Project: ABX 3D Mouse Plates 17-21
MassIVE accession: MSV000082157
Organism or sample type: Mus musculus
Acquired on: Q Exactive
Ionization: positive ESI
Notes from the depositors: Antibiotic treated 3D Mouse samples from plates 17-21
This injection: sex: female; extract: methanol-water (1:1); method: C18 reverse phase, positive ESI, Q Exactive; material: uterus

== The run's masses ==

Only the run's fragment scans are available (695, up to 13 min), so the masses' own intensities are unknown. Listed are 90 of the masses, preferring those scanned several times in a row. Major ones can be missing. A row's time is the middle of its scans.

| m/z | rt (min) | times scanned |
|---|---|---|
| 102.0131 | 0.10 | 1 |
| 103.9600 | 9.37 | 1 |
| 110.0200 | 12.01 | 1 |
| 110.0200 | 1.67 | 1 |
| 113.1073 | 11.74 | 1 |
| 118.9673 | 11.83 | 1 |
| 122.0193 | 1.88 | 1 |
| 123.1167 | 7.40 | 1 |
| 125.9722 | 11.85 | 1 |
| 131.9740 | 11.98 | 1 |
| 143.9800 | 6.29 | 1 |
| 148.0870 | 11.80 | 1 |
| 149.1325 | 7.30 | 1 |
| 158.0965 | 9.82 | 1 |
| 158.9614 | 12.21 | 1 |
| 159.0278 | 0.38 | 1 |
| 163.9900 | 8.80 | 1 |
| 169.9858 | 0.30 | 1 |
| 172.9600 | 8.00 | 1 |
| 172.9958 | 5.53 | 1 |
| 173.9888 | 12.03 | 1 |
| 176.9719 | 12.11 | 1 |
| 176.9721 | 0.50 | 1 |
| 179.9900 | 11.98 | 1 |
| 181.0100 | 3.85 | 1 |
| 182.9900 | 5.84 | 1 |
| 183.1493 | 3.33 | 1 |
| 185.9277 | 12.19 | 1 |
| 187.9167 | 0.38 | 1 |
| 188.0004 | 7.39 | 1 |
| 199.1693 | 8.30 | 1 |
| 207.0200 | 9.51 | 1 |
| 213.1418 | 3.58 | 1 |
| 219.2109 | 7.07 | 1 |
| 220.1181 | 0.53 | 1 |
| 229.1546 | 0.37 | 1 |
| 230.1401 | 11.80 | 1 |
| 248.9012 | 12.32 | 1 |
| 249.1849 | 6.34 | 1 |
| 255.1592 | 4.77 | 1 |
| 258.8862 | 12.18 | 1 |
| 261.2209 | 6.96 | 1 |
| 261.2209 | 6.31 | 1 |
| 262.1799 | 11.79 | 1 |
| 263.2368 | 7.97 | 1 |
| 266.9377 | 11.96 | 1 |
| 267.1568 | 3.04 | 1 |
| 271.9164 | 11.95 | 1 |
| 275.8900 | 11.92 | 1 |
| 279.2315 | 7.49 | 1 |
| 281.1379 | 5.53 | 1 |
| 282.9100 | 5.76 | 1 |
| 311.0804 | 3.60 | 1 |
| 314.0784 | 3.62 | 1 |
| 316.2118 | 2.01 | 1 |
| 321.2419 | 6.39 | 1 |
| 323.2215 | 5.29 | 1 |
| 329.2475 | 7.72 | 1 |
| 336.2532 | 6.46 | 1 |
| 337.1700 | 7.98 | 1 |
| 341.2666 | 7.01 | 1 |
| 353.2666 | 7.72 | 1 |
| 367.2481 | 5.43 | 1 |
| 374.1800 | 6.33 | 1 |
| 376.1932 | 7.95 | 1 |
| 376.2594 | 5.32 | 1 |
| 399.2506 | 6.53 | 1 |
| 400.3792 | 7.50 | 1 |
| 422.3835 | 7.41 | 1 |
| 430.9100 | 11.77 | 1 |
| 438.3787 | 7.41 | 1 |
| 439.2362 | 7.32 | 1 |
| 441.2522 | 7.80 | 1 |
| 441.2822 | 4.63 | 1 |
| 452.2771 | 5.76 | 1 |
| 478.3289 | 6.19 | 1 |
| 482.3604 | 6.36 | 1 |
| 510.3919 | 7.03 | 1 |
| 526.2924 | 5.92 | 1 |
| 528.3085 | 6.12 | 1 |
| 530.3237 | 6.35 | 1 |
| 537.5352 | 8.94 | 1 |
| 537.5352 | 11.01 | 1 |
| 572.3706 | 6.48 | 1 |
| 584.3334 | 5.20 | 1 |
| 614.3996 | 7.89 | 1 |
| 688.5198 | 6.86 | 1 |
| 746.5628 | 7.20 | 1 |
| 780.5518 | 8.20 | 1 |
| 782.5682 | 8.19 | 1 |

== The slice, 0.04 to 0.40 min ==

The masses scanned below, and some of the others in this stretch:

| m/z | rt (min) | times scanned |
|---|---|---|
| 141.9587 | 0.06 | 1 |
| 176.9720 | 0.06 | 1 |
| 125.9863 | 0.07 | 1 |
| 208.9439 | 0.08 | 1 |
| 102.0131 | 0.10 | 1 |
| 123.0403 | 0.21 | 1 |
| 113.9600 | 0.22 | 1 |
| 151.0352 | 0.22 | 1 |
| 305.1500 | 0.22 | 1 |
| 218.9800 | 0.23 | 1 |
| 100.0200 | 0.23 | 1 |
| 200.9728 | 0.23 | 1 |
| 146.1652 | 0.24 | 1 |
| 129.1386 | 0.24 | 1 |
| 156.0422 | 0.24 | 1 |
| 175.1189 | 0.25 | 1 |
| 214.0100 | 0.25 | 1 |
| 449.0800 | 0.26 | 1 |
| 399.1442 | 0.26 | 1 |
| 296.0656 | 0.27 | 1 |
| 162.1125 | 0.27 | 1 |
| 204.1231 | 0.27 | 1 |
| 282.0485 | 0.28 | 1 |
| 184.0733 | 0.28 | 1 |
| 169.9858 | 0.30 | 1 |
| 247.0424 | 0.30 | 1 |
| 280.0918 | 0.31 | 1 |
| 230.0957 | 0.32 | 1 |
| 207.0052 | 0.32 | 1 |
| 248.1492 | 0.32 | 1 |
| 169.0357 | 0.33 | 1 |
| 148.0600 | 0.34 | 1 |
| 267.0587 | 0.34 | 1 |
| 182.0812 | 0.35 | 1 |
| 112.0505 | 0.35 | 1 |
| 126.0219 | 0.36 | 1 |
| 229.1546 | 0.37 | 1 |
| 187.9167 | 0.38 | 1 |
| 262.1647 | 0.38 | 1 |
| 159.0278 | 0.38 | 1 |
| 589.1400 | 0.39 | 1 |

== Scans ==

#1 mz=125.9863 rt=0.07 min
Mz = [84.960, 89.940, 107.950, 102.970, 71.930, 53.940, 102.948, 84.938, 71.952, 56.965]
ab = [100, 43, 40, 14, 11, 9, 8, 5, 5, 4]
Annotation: Likely inorganic or metal-containing ion. Confidence 0.80.

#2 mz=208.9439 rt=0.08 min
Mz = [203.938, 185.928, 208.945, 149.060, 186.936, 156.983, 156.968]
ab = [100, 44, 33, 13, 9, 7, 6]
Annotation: Likely inorganic or metal-containing ion. Confidence 0.80.

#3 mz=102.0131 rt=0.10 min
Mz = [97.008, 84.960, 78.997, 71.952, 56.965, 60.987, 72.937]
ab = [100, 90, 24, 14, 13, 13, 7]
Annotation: Likely inorganic or metal-containing ion. Confidence 0.80.

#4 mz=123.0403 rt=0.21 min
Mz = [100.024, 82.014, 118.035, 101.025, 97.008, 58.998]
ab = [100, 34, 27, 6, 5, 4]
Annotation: Likely magnesium adduct ion: MgC4H7N2O+. Confidence 0.89.

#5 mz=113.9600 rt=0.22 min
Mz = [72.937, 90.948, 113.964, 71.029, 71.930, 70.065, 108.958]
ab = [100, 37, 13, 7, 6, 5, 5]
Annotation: Likely inorganic or metal-containing ion. Confidence 0.80.

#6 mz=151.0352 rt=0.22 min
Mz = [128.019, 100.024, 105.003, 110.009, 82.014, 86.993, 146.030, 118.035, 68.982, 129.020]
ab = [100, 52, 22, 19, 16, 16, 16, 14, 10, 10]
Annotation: Likely magnesium adduct ion: MgC5H7N2O2+. Confidence 0.79.

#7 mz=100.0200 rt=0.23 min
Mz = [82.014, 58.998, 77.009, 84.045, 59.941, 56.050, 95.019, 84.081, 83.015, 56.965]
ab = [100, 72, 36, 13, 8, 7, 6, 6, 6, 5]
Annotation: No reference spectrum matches. Formula: undetermined.

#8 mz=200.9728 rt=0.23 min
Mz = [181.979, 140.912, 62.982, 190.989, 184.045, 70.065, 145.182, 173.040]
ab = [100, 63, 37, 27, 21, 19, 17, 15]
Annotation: Likely inorganic or metal-containing ion. This scan alone may not settle the call. Confidence 0.78.

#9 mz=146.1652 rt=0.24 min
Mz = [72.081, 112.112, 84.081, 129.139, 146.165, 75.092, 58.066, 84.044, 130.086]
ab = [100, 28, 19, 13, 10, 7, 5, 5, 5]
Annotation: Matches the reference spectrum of spermidine. Formula C7H19N3, ion [M+H]+, structure NCCCCNCCCN. Class: Organonitrogen compounds.
Peak formulas, by exact mass:
- 146.165 = C7H20N3+ precursor
- 129.139 = C7H17N2+ (NH3 lost)
- 75.092 = C3H11N2+ (C4H9N lost)
- 72.081 = C4H10N+ (C3H10N2 lost)
- 58.066 = C3H8N+ (C4H12N2 lost)

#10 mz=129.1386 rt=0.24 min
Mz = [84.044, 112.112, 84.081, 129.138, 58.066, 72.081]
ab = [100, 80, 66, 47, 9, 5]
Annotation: Comes out with scan 9, and the two masses fit one molecule, C7H19N3, as [M+H]+ there and [M+H-NH3]+ here. So this ion is probably C7H17N2+.
Ranked candidates for C7H16N2 [M+H]+:
- 0.28 3-pyrrolidin-1-ylpropan-1-amine, NCCCN1CCCC1
- 0.04 3-(butylideneamino)propan-1-amine, CCCC=NCCCN
- 0.68 something else
Peak formulas, by exact mass:
- 129.138 = C7H17N2+ precursor
- 112.112 = C7H14N+ (NH3 lost)
- 84.081 = C5H10N+ (C2H7N lost)
- 72.081 = C4H10N+ (C3H7N lost)
- 58.066 = C3H8N+ (C4H9N lost)

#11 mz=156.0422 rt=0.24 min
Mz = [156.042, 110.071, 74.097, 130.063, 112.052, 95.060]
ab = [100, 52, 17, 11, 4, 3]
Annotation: Likely inorganic or metal-containing ion. This scan alone may not settle the call. Confidence 0.78.

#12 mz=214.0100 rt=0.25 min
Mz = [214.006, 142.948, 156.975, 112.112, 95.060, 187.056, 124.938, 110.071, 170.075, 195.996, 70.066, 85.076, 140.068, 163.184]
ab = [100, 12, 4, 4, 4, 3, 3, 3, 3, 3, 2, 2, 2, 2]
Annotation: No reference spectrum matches. Formula: undetermined.

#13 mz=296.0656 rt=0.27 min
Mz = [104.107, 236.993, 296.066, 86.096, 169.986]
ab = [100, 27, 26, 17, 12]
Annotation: Likely Glycero-3-phosphocholine, C[N+](C)(C)CCOP(=O)([O-])OCC(O)CO (C8H20NO6P, [M+K]+). Confidence 0.82. Class: Glycerophospholipids.
Ranked candidates for C8H20NO6P [M+K]+:
- 0.82 Glycero-3-phosphocholine, C[N+](C)(C)CCOP(=O)([O-])OCC(O)CO
- 0.18 something else
Peak formulas, by exact mass:
- 296.066 = C8H20KNO6P+ precursor
- 236.993 = C5H11KO6P+ (C3H9N lost)
- 104.107 = C5H14NO+ choline
- 86.096 = C5H12N+

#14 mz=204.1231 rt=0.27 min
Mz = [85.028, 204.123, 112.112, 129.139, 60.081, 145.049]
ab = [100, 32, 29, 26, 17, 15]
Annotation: Tentatively Acetylcarnitine, CC(=O)OC(CC(=O)O)C[N+](C)(C)C or a related isomer (C9H18NO4, [M]+). Confidence 0.70.
Peak formulas, by exact mass:
- 204.123 = C9H18NO4+ precursor
- 145.049 = C6H9O4+ (C3H9N lost)
- 112.112 = C7H14N+ (C2H4O4 lost)
- 85.028 = C4H5O2+
- 60.081 = C3H10N+

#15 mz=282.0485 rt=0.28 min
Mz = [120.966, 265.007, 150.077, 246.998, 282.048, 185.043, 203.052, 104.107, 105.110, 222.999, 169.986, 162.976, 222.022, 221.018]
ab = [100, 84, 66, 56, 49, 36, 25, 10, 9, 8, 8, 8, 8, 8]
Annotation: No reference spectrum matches. Formula: undetermined. By mass alone: 150.077 C6H8N5+.

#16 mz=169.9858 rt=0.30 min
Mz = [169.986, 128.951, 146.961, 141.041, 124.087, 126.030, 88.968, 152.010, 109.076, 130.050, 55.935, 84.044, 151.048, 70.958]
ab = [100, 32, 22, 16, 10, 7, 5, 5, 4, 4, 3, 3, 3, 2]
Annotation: Likely inorganic or metal-containing ion. This scan alone may not settle the call. Confidence 0.78.

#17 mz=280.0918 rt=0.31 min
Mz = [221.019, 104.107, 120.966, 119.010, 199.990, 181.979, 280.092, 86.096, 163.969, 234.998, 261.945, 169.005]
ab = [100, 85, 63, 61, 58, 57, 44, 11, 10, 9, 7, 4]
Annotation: Elutes with scan 13, and together they fit one molecule, C8H20NO6P, as [M+K]+ there and [M+Na]+ here. Likely Glycero-3-phosphocholine, C[N+](C)(C)CCOP(=O)([O-])OCC(O)CO (C8H20NO6P, [M+Na]+). Confidence 0.86.
Ranked candidates for C8H20NO6P [M+Na]+:
- 0.86 Glycero-3-phosphocholine, C[N+](C)(C)CCOP(=O)([O-])OCC(O)CO
- 0.03 beta-glycerylphosphocholine, C[N+](C)(C)CCOP(=O)([O-])OC(CO)CO
- 0.11 something else
Peak formulas, by exact mass:
- 280.092 = C8H20NNaO6P+ precursor
- 221.019 = C5H11NaO6P+ (C3H9N lost)
- 104.107 = C5H14NO+ choline
- 86.096 = C5H12N+

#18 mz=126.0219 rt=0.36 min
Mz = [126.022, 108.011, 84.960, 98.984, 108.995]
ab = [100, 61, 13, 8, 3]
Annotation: Taurine, NCCS(=O)(=O)O; C2H7NO3S, [M+H]+. No standard was run. Confidence 0.94.
Ranked candidates for C2H7NO3S [M+H]+:
- 0.94 Taurine, NCCS(=O)(=O)O
- 0.06 something else
Peak formulas, by exact mass:
- 126.022 = C2H8NO3S+ precursor
- 108.995 = C2H5O3S+ (NH3 lost)
- 108.011 = C2H6NO2S+ (H2O lost)

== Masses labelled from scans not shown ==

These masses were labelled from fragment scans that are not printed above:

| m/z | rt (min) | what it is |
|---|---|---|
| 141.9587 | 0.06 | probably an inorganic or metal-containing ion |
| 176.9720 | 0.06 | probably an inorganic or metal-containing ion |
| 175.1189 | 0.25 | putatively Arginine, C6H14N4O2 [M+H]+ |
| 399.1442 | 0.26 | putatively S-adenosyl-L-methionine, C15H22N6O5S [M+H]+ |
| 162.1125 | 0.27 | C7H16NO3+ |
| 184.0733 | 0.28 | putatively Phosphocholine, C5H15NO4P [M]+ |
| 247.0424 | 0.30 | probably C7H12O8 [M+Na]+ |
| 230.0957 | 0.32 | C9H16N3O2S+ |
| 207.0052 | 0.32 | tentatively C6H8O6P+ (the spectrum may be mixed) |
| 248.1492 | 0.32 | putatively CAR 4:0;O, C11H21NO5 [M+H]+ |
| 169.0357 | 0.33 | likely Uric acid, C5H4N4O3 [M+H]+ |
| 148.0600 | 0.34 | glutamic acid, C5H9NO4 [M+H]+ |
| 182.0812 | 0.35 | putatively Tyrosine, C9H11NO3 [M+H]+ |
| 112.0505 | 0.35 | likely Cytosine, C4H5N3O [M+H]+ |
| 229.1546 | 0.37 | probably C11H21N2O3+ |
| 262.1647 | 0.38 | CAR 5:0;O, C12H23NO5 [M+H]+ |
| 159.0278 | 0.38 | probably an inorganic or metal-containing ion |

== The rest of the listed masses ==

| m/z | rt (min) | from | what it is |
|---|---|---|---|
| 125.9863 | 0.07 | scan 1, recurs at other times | probably an inorganic or metal-containing ion (perhaps background, or a peak's tail) |
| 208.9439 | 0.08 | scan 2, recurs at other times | probably an inorganic or metal-containing ion (perhaps background, or a peak's tail) |
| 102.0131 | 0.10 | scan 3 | probably an inorganic or metal-containing ion |
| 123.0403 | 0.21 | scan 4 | probably a magnesium adduct ion |
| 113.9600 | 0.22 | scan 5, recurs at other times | probably an inorganic or metal-containing ion (perhaps background, or a peak's tail) |
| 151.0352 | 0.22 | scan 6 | probably a magnesium adduct ion |
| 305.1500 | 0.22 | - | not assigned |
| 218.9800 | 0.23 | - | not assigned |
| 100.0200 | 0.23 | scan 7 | not assigned |
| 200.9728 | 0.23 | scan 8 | probably an inorganic or metal-containing ion |
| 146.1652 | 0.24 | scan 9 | putatively spermidine, C7H19N3 [M+H]+ |
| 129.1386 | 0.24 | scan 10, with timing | probably [M+H-NH3]+ of the molecule that gives 146.1652 (putatively spermidine) |
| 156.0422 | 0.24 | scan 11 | probably an inorganic or metal-containing ion |
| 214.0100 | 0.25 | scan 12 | not assigned |
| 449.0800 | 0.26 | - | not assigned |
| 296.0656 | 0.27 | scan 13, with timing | probably [M+K]+ of the molecule that gives 280.0918 (likely Glycero-3-phosphocholine) |
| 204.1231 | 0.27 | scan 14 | tentatively Acetylcarnitine or an isomer, C9H18NO4 [M]+ |
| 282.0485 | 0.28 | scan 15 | not assigned |
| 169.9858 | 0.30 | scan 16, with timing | probably [M+2Na-H]+ of the molecule that gives 126.0219 (Taurine) |
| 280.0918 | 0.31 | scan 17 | likely Glycero-3-phosphocholine, C8H20NO6P [M+Na]+ |
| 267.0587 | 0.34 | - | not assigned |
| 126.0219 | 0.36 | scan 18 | Taurine, C2H7NO3S [M+H]+ |
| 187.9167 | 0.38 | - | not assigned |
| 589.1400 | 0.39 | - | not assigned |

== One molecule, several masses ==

- At 0.24 min, 2 masses probably come from one molecule, putatively spermidine (C7H19N3): 146.1652 [M+H]+ and 129.1386 [M+H-NH3]+.
- At 0.31 min, 2 masses probably come from one molecule, likely Glycero-3-phosphocholine (C8H20NO6P): 280.0918 [M+Na]+ and 296.0656 [M+K]+.
- At 0.36 min, 2 masses probably come from one molecule, Taurine (C2H7NO3S): 126.0219 [M+H]+ and 169.9858 [M+2Na-H]+.